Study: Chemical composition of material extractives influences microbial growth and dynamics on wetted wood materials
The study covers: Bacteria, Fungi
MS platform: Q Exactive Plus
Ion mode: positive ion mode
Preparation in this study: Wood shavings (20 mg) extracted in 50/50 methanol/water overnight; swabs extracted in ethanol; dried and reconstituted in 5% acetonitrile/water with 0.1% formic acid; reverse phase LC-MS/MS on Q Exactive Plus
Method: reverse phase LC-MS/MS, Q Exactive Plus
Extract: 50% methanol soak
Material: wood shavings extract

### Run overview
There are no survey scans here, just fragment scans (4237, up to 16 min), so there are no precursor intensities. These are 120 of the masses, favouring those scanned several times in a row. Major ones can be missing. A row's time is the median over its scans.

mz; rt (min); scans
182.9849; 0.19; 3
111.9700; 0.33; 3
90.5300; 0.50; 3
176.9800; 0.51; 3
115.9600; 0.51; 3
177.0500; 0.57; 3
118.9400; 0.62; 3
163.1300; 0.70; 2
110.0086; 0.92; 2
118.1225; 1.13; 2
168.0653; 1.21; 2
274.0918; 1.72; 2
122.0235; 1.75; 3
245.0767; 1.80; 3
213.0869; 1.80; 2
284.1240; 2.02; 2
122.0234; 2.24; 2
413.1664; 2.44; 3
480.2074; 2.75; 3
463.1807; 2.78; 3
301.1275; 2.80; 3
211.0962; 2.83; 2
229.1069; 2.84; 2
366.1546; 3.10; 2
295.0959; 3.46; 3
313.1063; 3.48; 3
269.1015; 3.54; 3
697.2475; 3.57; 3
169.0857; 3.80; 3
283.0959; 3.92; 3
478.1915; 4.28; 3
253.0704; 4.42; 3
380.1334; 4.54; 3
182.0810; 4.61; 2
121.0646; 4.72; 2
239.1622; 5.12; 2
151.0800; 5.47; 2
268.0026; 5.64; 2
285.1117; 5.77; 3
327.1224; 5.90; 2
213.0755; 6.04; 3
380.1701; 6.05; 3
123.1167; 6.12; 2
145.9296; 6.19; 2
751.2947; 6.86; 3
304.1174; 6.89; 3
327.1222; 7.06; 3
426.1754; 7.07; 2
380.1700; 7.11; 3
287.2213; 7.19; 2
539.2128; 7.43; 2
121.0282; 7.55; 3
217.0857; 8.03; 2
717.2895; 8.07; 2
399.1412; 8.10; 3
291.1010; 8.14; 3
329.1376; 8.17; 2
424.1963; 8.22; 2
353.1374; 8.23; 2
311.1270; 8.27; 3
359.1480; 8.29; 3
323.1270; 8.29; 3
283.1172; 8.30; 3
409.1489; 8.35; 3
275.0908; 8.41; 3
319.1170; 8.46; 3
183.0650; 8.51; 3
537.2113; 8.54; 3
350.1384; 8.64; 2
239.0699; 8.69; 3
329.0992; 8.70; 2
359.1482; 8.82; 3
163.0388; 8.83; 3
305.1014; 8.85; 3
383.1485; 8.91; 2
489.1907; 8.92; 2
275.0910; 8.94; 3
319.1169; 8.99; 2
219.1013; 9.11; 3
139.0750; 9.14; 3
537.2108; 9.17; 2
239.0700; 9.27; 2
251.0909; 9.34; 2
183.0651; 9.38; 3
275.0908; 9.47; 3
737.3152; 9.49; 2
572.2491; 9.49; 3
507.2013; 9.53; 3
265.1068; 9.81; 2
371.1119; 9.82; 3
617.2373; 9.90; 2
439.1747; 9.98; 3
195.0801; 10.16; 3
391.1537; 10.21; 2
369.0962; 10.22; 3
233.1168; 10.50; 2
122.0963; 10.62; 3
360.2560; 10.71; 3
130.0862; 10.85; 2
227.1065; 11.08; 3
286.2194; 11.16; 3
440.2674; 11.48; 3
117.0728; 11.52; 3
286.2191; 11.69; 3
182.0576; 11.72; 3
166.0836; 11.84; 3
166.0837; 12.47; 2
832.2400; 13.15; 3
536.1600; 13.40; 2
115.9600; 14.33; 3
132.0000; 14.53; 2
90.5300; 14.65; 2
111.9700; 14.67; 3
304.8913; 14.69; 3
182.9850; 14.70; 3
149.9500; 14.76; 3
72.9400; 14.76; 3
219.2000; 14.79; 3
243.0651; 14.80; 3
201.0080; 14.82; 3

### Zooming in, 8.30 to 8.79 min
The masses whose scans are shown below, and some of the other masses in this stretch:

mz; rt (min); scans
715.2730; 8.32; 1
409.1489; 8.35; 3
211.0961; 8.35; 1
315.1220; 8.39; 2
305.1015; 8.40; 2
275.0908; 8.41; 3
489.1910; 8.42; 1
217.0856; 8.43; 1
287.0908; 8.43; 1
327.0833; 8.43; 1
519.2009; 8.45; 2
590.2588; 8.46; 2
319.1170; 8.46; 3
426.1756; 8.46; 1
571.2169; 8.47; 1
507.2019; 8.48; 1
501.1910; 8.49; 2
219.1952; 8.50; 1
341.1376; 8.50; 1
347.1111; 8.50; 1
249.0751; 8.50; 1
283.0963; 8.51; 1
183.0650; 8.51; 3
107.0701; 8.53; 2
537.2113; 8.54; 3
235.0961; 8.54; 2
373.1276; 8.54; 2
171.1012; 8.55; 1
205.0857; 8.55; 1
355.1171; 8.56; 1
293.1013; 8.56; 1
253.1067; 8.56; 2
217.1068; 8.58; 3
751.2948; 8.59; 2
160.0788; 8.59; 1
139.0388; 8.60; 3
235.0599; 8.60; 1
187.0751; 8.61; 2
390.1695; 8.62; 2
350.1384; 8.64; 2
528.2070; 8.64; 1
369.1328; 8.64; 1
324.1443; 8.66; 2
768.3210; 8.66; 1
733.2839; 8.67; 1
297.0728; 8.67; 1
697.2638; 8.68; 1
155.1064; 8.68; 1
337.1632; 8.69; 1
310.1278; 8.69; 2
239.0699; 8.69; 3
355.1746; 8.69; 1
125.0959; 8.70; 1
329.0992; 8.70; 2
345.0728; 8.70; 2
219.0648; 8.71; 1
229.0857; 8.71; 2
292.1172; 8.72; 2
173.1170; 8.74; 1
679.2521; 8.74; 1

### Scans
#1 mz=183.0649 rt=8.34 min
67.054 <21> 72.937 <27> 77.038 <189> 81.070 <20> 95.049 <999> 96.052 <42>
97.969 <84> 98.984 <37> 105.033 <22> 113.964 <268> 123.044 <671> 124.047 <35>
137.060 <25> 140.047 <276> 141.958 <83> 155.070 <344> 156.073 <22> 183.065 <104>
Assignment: Level 2: Syringaldehyde | C9H10O4 | [M+H]+ | COc1cc(C=O)cc(OC)c1O. Compound class: Phenols.
Peak formulas, by exact mass: 67.054 C5H7+ (C4H4O4 lost); 77.038 C6H5+ phenyl; 95.049 C6H7O+ (C3H4O3 lost); 123.044 C7H7O2+ (C2H4O2 lost); 155.070 C8H11O3+ (CO lost); 183.065 precursor

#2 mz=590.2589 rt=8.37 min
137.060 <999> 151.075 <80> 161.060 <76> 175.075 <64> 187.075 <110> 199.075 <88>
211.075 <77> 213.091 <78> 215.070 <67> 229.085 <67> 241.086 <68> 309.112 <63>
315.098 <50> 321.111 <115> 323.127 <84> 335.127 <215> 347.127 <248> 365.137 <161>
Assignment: Tentatively COc1cc(C(O)C(CO)Oc2ccc(CC3(O)COC(c4ccc(O)c(OC)c4)C3CO)cc2OC)ccc1O or a related isomer (C30H36O11, [M+NH4]+). Estimated probability 0.50.
Peak formulas, by exact mass: 137.060 C8H9O2+; 151.075 C9H11O2+; 161.060 C10H9O2+; 175.075 C11H11O2+; 187.075 C12H11O2+; 199.075 C13H11O2+; 211.075 C14H11O2+; 213.091 C14H13O2+; 215.070 C13H11O3+; 229.085 C14H13O3+; 241.086 C15H13O3+; 309.112 C19H17O4+; 321.111 C20H17O4+; 323.127 C20H19O4+; 335.127 C21H19O4+; 365.137 C22H21O5+

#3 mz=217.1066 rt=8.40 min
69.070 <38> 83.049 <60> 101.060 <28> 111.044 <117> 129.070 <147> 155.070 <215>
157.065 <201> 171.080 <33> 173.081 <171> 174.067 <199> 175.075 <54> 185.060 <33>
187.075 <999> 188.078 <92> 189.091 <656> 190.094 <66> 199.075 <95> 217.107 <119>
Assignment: The ion is C10H17O5+. This scan alone may not settle the call. Much of the strong signal is not assigned to this ion.

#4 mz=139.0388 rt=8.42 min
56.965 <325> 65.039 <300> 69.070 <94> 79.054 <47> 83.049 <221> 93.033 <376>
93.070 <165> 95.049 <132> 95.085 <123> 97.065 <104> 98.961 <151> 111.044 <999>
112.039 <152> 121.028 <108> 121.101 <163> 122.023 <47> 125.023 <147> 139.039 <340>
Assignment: [M+H]+ of C7H6O3; best candidate, uncertain: 3,4-Dihydroxybenzaldehyde, O=Cc1ccc(O)c(O)c1. Estimated probability 0.59.
Peak formulas, by exact mass: 65.039 C5H5+ (C2H2O3 lost); 83.049 C5H7O+ (C2O2 lost); 93.033 C6H5O+ (CH2O2 lost); 95.049 C6H7O+ (CO2 lost); 111.044 C6H7O2+ (CO lost); 121.028 C7H5O2+ (H2O lost); 125.023 C6H5O3+ (CH2 lost); 139.039 precursor
Ranked candidates for C7H6O3 [M+H]+: 3,4-Dihydroxybenzaldehyde, O=Cc1ccc(O)c(O)c1: 0.59; 2,3-Dihydroxybenzaldehyde, O=Cc1cccc(O)c1O: 0.06; 2,5-Dihydroxybenzaldehyde, O=Cc1cc(O)ccc1O: 0.04; other: 0.31

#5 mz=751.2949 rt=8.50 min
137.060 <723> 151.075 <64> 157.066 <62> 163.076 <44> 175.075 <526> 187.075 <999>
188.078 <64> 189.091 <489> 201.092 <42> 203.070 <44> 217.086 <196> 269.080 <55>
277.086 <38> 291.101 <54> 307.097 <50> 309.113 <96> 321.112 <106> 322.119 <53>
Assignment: Ion formula probably C40H47O14+. Estimated probability 0.51.
Peak formulas, by exact mass: 137.060 C8H9O2+; 151.075 C9H11O2+; 157.066 C11H9O+; 163.076 C10H11O2+; 175.075 C11H11O2+; 187.075 C12H11O2+; 189.091 C12H13O2+; 201.092 C13H13O2+; 203.070 C12H11O3+; 217.086 C13H13O3+; 269.080 C16H13O4+; 291.101 C19H15O3+; 307.097 C19H15O4+; 309.113 C19H17O4+; 321.112 C20H17O4+

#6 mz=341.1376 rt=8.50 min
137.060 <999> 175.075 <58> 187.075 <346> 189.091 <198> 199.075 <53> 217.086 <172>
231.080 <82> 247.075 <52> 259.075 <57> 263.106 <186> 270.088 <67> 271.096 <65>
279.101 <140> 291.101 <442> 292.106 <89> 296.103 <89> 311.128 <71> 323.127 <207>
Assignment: The ion is C20H21O5+. Estimated probability 1.00.
Peak formulas, by exact mass: 137.060 C8H9O2+; 175.075 C11H11O2+ (C9H10O3 lost); 187.075 C12H11O2+ (C8H10O3 lost); 189.091 C12H13O2+ (C8H8O3 lost); 199.075 C13H11O2+ (C7H10O3 lost); 217.086 C13H13O3+ (C7H8O2 lost); 231.080 C17H11O+; 247.075 C17H11O2+; 259.075 C18H11O2+; 263.106 C18H15O2+ (C2H6O3 lost); 271.096 C16H15O4+ (C4H6O lost); 279.101 C18H15O3+ (C2H6O2 lost); 291.101 C19H15O3+; 311.128 C19H19O4+ (CH2O lost); 323.127 C20H19O4+ (H2O lost)

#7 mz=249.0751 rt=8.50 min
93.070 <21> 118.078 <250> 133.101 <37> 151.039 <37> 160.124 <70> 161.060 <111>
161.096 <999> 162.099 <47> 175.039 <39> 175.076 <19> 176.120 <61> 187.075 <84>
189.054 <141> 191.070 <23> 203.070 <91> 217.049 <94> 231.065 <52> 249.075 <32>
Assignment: The ion is C13H13O5+. Estimated probability 0.94.
Peak formulas, by exact mass: 161.060 C10H9O2+ (C3H4O3 lost); 161.096 C11H13O+ (C2O4 lost); 187.075 C12H11O2+ (CH2O3 lost); 189.054 C11H9O3+ (C2H4O2 lost); 203.070 C12H11O3+ (CH2O2 lost); 217.049 C12H9O4+ (CH4O lost); 231.065 C13H11O4+ (H2O lost); 249.075 precursor

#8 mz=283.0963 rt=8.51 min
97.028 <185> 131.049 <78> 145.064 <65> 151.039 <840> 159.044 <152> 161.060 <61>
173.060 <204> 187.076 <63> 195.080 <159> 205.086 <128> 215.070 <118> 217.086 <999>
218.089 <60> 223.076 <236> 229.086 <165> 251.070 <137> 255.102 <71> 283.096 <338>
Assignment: The ion is C17H15O4+. Estimated probability 0.98.
Peak formulas, by exact mass: 97.028 C5H5O2+ (C12H10O2 lost); 131.049 C9H7O+ (C8H8O3 lost); 145.064 C10H9O+ (C7H6O3 lost); 151.039 C8H7O3+ (C9H8O lost); 159.044 C10H7O2+ (C7H8O2 lost); 161.060 C10H9O2+ (C7H6O2 lost); 173.060 C11H9O2+ (C6H6O2 lost); 187.076 C12H11O2+ (C5H4O2 lost); 195.080 C14H11O+ (C3H4O3 lost); 215.070 C13H11O3+ (C4H4O lost); 217.086 C13H13O3+ (C4H2O lost); 223.076 C15H11O2+ (C2H4O2 lost); 229.086 C14H13O3+ (C3H2O lost); 251.070 C16H11O3+ (CH4O lost); 255.102 C16H15O3+ (CO lost); 283.096 precursor

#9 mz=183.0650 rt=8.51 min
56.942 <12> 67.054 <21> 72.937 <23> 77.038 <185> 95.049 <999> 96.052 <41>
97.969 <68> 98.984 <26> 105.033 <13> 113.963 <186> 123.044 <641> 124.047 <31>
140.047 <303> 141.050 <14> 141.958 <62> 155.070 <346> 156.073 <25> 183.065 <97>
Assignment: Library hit: Syringaldehyde; C9H10O4; [M+H]+; COc1cc(C=O)cc(OC)c1O. Belongs to Benzenoids > Phenols.
Peak formulas, by exact mass: 67.054 C5H7+ (C4H4O4 lost); 77.038 C6H5+ phenyl; 95.049 C6H7O+ (C3H4O3 lost); 123.044 C7H7O2+ (C2H4O2 lost); 155.070 C8H11O3+ (CO lost); 183.065 precursor

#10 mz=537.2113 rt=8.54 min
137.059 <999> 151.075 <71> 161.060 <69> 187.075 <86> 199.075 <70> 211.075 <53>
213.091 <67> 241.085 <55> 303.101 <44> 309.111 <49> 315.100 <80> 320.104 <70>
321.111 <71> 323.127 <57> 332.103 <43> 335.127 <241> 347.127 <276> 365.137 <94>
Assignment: Elutes with scan 2, and the two masses fit one molecule, C30H36O11, as [M+NH4]+ there and [M+H-2H2O]+ here. The ion is then C30H33O9+.
Peak formulas, by exact mass: 137.059 C8H9O2+; 151.075 C9H11O2+; 161.060 C10H9O2+; 187.075 C12H11O2+; 199.075 C13H11O2+; 211.075 C14H11O2+; 213.091 C14H13O2+; 241.085 C15H13O3+; 303.101 C20H15O3+; 309.111 C19H17O4+; 315.100 C21H15O3+; 321.111 C20H17O4+; 323.127 C20H19O4+; 335.127 C21H19O4+; 347.127 C22H19O4+ (C8H14O5 lost); 365.137 C22H21O5+ (C8H12O4 lost)

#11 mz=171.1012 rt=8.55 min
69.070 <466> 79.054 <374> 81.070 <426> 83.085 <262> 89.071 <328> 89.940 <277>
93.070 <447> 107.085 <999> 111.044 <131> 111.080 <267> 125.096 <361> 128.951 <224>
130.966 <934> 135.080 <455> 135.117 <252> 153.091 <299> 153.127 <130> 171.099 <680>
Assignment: Precursor loses H2O to 153.091, 2 H2O to 135.080, CH2O2 to 125.096, CH2O2 + H2O to 107.085. Fragments with one fitting formula: 107.085 C8H11+, 93.070 C7H9+, 83.085 C6H11+, 81.070 C6H9+, 79.054 C6H7+, 69.070 C5H9+. No formula scored well. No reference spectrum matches.

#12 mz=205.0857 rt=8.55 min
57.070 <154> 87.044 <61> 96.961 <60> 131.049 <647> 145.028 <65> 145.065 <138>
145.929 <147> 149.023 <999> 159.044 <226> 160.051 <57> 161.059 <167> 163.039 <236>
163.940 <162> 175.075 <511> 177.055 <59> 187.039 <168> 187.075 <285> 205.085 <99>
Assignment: The ion is C12H13O3+. Estimated probability 0.99.
Peak formulas, by exact mass: 57.070 C4H9+ (C8H4O3 lost); 87.044 C4H7O2+ (C8H6O lost); 131.049 C9H7O+ (C3H6O2 lost); 145.028 C9H5O2+ (C3H8O lost); 145.065 C10H9O+ (C2H4O2 lost); 149.023 C8H5O3+ (C4H8 lost); 159.044 C10H7O2+ (C2H6O lost); 161.059 C10H9O2+ (C2H4O lost); 163.039 C9H7O3+ (C3H6 lost); 175.075 C11H11O2+ (CH2O lost); 177.055 C10H9O3+ (C2H4 lost); 187.075 C12H11O2+ (H2O lost); 205.085 precursor

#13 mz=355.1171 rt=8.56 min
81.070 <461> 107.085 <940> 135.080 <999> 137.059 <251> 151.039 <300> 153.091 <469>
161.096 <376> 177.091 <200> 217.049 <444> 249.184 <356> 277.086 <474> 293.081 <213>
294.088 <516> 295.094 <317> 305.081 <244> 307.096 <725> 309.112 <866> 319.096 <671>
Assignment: C20H19O6+; most likely C20H18O6 as [M+H]+. No structure assigned. Estimated probability 0.83.
Peak formulas, by exact mass: 81.070 C6H9+; 107.085 C8H11+; 135.080 C9H11O+; 137.059 C8H9O2+; 151.039 C8H7O3+; 153.091 C9H13O2+; 161.096 C11H13O+ (C9H6O5 lost); 177.091 C11H13O2+ (C9H6O4 lost); 217.049 C12H9O4+ (C8H10O2 lost); 277.086 C18H13O3+ (C2H6O3 lost); 293.081 C18H13O4+ (C2H6O2 lost); 295.094 C18H15O4+ (C2H4O2 lost); 305.081 C19H13O4+; 307.096 C19H15O4+ (CH4O2 lost); 309.112 C19H17O4+ (CH2O2 lost); 319.096 C20H15O4+ (2 H2O lost)

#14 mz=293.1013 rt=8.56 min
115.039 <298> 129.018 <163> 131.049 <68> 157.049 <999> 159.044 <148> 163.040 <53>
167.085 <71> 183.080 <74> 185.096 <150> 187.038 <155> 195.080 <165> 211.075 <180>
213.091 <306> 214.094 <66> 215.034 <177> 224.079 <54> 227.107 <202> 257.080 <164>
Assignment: C15H17O6+; most likely C15H16O6 as [M+H]+. No structure assigned. Estimated probability 0.89.
Peak formulas, by exact mass: 115.039 C5H7O3+ (C10H10O3 lost); 129.018 C5H5O4+ (C10H12O2 lost); 131.049 C9H7O+ (C6H10O5 lost); 157.049 C7H9O4+ (C8H8O2 lost); 159.044 C10H7O2+ (C5H10O4 lost); 163.040 C9H7O3+ (C6H10O3 lost); 167.085 C13H11+ (C2H6O6 lost); 183.080 C13H11O+ (C2H6O5 lost); 185.096 C13H13O+ (C2H4O5 lost); 187.038 C11H7O3+ (C4H10O3 lost); 195.080 C14H11O+; 211.075 C14H11O2+; 213.091 C14H13O2+ (CH4O4 lost); 215.034 C12H7O4+; 257.080 C15H13O4+ (2 H2O lost)

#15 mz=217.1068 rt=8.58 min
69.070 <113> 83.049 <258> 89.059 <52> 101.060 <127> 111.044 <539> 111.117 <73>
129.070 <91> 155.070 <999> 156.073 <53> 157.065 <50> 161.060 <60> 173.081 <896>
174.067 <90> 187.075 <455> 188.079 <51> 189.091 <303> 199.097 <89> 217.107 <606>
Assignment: The ion is C10H17O5+. Estimated probability 0.99.
Peak formulas, by exact mass: 69.070 C5H9+ (C5H8O5 lost); 83.049 C5H7O+ (C5H10O4 lost); 89.059 C4H9O2+ (C6H8O3 lost); 101.060 C5H9O2+ (C5H8O3 lost); 111.044 C6H7O2+ (C4H10O3 lost); 111.117 C8H15+ (C2H2O5 lost); 155.070 C8H11O3+ (C2H6O2 lost); 173.081 C8H13O4+ (C2H4O lost); 199.097 C10H15O4+ (H2O lost); 217.107 precursor

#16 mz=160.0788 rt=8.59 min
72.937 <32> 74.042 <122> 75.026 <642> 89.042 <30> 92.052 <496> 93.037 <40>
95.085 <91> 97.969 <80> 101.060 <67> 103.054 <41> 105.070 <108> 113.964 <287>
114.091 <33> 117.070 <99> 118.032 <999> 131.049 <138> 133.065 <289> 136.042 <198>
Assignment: Precursor loses C3H6 to 118.032. Fragments with one fitting formula: 95.085 C7H11+. Ranked ion formulas (unconfirmed): C7H14NOS+, score 0.29. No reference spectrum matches.

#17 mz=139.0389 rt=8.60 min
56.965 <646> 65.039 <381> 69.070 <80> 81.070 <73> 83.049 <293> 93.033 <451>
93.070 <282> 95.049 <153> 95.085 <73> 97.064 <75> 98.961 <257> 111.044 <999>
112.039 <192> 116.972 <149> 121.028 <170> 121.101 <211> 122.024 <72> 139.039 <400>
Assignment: [M+H]+ of C7H6O3; best candidate, uncertain: 3,4-Dihydroxybenzaldehyde, O=Cc1ccc(O)c(O)c1. Estimated probability 0.59.
Peak formulas, by exact mass: 65.039 C5H5+ (C2H2O3 lost); 83.049 C5H7O+ (C2O2 lost); 93.033 C6H5O+ (CH2O2 lost); 95.049 C6H7O+ (CO2 lost); 111.044 C6H7O2+ (CO lost); 121.028 C7H5O2+ (H2O lost); 139.039 precursor
Ranked candidates for C7H6O3 [M+H]+: 3,4-Dihydroxybenzaldehyde, O=Cc1ccc(O)c(O)c1: 0.59; 2,3-Dihydroxybenzaldehyde, O=Cc1cccc(O)c1O: 0.06; 2,5-Dihydroxybenzaldehyde, O=Cc1cc(O)ccc1O: 0.04; other: 0.31

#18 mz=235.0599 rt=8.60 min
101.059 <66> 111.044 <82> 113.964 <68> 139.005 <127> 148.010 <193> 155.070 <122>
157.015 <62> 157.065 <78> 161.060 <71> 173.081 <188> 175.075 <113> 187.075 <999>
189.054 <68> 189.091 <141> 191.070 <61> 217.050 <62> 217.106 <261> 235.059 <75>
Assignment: Ion formula probably C12H11O5+.

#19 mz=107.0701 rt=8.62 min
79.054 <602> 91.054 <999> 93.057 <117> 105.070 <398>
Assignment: The ion is C4H11O3+. Much of the strong signal is not assigned to this ion.

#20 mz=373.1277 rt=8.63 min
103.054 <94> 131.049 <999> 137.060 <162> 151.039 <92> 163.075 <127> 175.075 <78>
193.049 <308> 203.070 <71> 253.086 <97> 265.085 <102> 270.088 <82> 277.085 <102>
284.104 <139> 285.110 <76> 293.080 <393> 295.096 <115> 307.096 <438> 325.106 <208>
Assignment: C20H21O7+; most likely C20H20O7 as [M+H]+. No structure assigned. Estimated probability 0.80.
Peak formulas, by exact mass: 103.054 C8H7+; 131.049 C9H7O+; 137.060 C8H9O2+; 151.039 C8H7O3+; 163.075 C10H11O2+; 175.075 C11H11O2+ (C9H10O5 lost); 193.049 C10H9O4+ (C10H12O3 lost); 203.070 C12H11O3+ (C8H10O4 lost); 253.086 C16H13O3+ (C4H8O4 lost); 265.085 C17H13O3+ (C3H8O4 lost); 277.085 C18H13O3+; 285.110 C17H17O4+ (C3H4O3 lost); 293.080 C18H13O4+; 295.096 C18H15O4+ (C2H6O3 lost); 307.096 C19H15O4+; 325.106 C19H17O5+ (CH4O2 lost)
Ranked candidates for C20H20O7 [M+H]+: COc1cc(C2OC(=O)C3C(c4ccc(O)c(OC)c4)OCC23)ccc1O: 0.20; COc1cc(C2OCC3C(c4ccc5c(c4)OCO5)OCC23O)ccc1O: 0.12; other: 0.68

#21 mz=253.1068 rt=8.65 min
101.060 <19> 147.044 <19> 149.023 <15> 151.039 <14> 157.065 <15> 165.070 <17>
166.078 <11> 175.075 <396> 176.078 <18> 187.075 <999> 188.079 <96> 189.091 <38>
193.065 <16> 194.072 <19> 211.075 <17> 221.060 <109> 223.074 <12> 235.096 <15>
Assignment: C13H17O5+; most likely C13H16O5 as [M+H]+. No structure assigned. Estimated probability 0.95.
Peak formulas, by exact mass: 175.075 C11H11O2+ (C2H6O3 lost); 187.075 C12H11O2+

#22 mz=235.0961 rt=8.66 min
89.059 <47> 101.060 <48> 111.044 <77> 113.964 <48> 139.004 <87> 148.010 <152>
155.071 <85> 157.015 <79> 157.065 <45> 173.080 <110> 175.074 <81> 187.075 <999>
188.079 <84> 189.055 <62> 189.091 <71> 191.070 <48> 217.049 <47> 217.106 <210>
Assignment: The ion is C13H15O4+. Estimated probability 0.99.
Peak formulas, by exact mass: 89.059 C4H9O2+ (C9H6O2 lost); 101.060 C5H9O2+ (C8H6O2 lost); 111.044 C6H7O2+ (C7H8O2 lost); 155.071 C8H11O3+ (C5H4O lost); 157.065 C11H9O+ (C2H6O3 lost); 175.074 C11H11O2+ (C2H4O2 lost); 187.075 C12H11O2+ (CH4O2 lost); 189.055 C11H9O3+ (C2H6O lost); 189.091 C12H13O2+ (CH2O2 lost); 191.070 C11H11O3+ (C2H4O lost)

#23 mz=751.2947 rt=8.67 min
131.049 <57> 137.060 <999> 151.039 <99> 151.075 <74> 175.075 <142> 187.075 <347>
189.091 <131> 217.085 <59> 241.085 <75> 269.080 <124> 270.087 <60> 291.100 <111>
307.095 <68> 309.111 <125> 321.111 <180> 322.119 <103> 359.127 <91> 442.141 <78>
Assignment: Ion formula probably C40H47O14+. Estimated probability 0.51.
Peak formulas, by exact mass: 131.049 C9H7O+; 137.060 C8H9O2+; 151.039 C8H7O3+; 151.075 C9H11O2+; 175.075 C11H11O2+; 187.075 C12H11O2+; 189.091 C12H13O2+; 217.085 C13H13O3+; 241.085 C15H13O3+; 269.080 C16H13O4+; 291.100 C19H15O3+; 307.095 C19H15O4+; 309.111 C19H17O4+; 321.111 C20H17O4+; 359.127 C23H19O4+

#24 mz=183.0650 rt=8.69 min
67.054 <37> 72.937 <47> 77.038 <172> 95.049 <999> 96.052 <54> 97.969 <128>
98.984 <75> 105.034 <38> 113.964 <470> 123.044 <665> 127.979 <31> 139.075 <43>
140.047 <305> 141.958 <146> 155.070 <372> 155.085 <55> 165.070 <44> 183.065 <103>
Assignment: C9H11O4+; most likely C9H10O4 as [M+H]+. No structure assigned. Estimated probability 0.99. Likely class: Phenols.
Peak formulas, by exact mass: 77.038 C6H5+ (C3H6O4 lost); 95.049 C6H7O+ (C3H4O3 lost); 123.044 C7H7O2+ (C2H4O2 lost); 139.075 C8H11O2+ (CO2 lost); 155.070 C8H11O3+ (CO lost); 183.065 precursor
Ranked candidates for C9H10O4 [M+H]+: Syringaldehyde, COc1cc(C=O)cc(OC)c1O: 0.32; other: 0.68

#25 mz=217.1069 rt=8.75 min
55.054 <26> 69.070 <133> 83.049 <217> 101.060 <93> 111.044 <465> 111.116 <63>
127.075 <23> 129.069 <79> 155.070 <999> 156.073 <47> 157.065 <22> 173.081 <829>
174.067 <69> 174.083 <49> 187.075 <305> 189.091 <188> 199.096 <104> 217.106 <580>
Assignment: [M+H]+ of C10H16O5; best candidate, uncertain: Lactone G (AA-DEG), O=C1CCCCC(=O)OCCOCCO1. Estimated probability 0.60.
Peak formulas, by exact mass: 69.070 C5H9+ (C5H8O5 lost); 83.049 C5H7O+ (C5H10O4 lost); 101.060 C5H9O2+ (C5H8O3 lost); 111.044 C6H7O2+ (C4H10O3 lost); 111.116 C8H15+ (C2H2O5 lost); 155.070 C8H11O3+ (C2H6O2 lost); 173.081 C8H13O4+ (C2H4O lost); 199.096 C10H15O4+ (H2O lost); 217.106 precursor
Ranked candidates for C10H16O5 [M+H]+: Lactone G (AA-DEG), O=C1CCCCC(=O)OCCOCCO1: 0.60; other: 0.40

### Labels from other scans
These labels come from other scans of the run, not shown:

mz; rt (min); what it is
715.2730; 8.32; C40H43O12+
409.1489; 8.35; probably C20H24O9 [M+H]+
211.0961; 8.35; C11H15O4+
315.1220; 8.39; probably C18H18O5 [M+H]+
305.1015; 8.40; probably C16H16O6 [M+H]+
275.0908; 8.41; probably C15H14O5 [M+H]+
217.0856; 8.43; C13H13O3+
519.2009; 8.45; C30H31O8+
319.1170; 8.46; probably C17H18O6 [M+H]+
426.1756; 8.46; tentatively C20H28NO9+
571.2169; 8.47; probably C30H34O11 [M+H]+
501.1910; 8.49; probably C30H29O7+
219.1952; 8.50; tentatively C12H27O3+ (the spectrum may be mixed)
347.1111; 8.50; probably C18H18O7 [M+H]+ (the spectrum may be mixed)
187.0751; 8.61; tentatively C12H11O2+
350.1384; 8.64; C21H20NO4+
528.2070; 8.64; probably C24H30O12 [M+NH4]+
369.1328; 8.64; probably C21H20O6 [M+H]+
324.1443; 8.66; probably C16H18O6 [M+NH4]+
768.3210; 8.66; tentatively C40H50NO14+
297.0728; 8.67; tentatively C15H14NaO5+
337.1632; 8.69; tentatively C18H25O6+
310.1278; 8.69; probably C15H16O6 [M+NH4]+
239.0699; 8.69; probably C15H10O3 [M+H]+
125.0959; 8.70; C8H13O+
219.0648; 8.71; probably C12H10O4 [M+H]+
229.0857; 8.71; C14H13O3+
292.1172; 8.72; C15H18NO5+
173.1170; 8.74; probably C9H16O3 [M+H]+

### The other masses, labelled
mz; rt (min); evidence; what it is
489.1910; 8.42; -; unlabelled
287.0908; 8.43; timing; probably [M+H-H2O]+ of the molecule that gives 305.1015 (C16H16O6)
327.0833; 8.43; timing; probably [M+Na]+ of the molecule that gives 305.1015 (C16H16O6)
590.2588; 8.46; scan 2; tentatively COc1cc(C(O)C(CO)Oc2ccc(CC3(O)COC(c4ccc(O)c(OC)c4)C3CO)cc2OC)ccc1O or an isomer, C30H36O11 [M+NH4]+
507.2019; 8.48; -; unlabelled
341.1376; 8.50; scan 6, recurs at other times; C20H21O5+ (perhaps background, or a peak's tail)
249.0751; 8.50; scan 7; C13H13O5+
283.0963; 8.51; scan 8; C17H15O4+
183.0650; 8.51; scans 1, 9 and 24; putatively Syringaldehyde, C9H10O4 [M+H]+
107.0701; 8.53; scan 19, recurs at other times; probably C4H11O3+ (the spectrum may be mixed) (perhaps background, or a peak's tail)
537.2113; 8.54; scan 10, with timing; probably [M+H-2H2O]+ of the molecule that gives 590.2588 (C30H36O11)
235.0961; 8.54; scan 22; C13H15O4+
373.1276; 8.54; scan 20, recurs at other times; probably C20H20O7 [M+H]+ (perhaps background, or a peak's tail)
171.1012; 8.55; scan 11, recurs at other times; unlabelled (perhaps background, or a peak's tail)
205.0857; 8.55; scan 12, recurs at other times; C12H13O3+ (perhaps background, or a peak's tail)
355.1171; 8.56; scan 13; probably C20H18O6 [M+H]+
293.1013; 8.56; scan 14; probably C15H16O6 [M+H]+
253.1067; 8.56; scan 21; probably C13H16O5 [M+H]+
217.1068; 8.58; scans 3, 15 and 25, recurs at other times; tentatively Lactone G (AA-DEG), C10H16O5 [M+H]+, usually a lab contaminant (perhaps background, or a peak's tail)
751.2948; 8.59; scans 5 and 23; tentatively C40H47O14+
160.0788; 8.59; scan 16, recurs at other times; unlabelled (perhaps background, or a peak's tail)
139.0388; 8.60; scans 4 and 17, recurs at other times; tentatively 3,4-Dihydroxybenzaldehyde, C7H6O3 [M+H]+ (perhaps background, or a peak's tail)
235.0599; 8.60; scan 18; tentatively C12H11O5+
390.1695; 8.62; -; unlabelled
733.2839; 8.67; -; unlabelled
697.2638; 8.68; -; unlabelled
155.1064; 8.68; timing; probably [M+H-H2O]+ of the molecule that gives 173.1170 (C9H16O3)
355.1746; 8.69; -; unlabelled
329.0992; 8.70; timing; probably [M+Na]+ of the molecule that gives 324.1443 (C16H18O6)
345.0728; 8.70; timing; probably [M+K]+ of the molecule that gives 324.1443 (C16H18O6)
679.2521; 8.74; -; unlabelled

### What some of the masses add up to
- At 8.40 min, 3 masses probably come from one molecule, C16H16O6: 305.1015 [M+H]+, 327.0833 [M+Na]+ and 287.0908 [M+H-H2O]+.
- At 8.46 min, 2 masses probably come from one molecule, tentatively COc1cc(C(O)C(CO)Oc2ccc(CC3(O)COC(c4ccc(O)c(OC)c4)C3CO)cc2OC)ccc1O or an isomer (C30H36O11): 590.2588 [M+NH4]+ and 537.2113 [M+H-2H2O]+.
- At 8.66 min, 3 masses probably come from one molecule, C16H18O6: 324.1443 [M+NH4]+, 329.0992 [M+Na]+ and 345.0728 [M+K]+.
- At 8.74 min, 2 masses probably come from one molecule, C9H16O3: 173.1170 [M+H]+ and 155.1064 [M+H-H2O]+.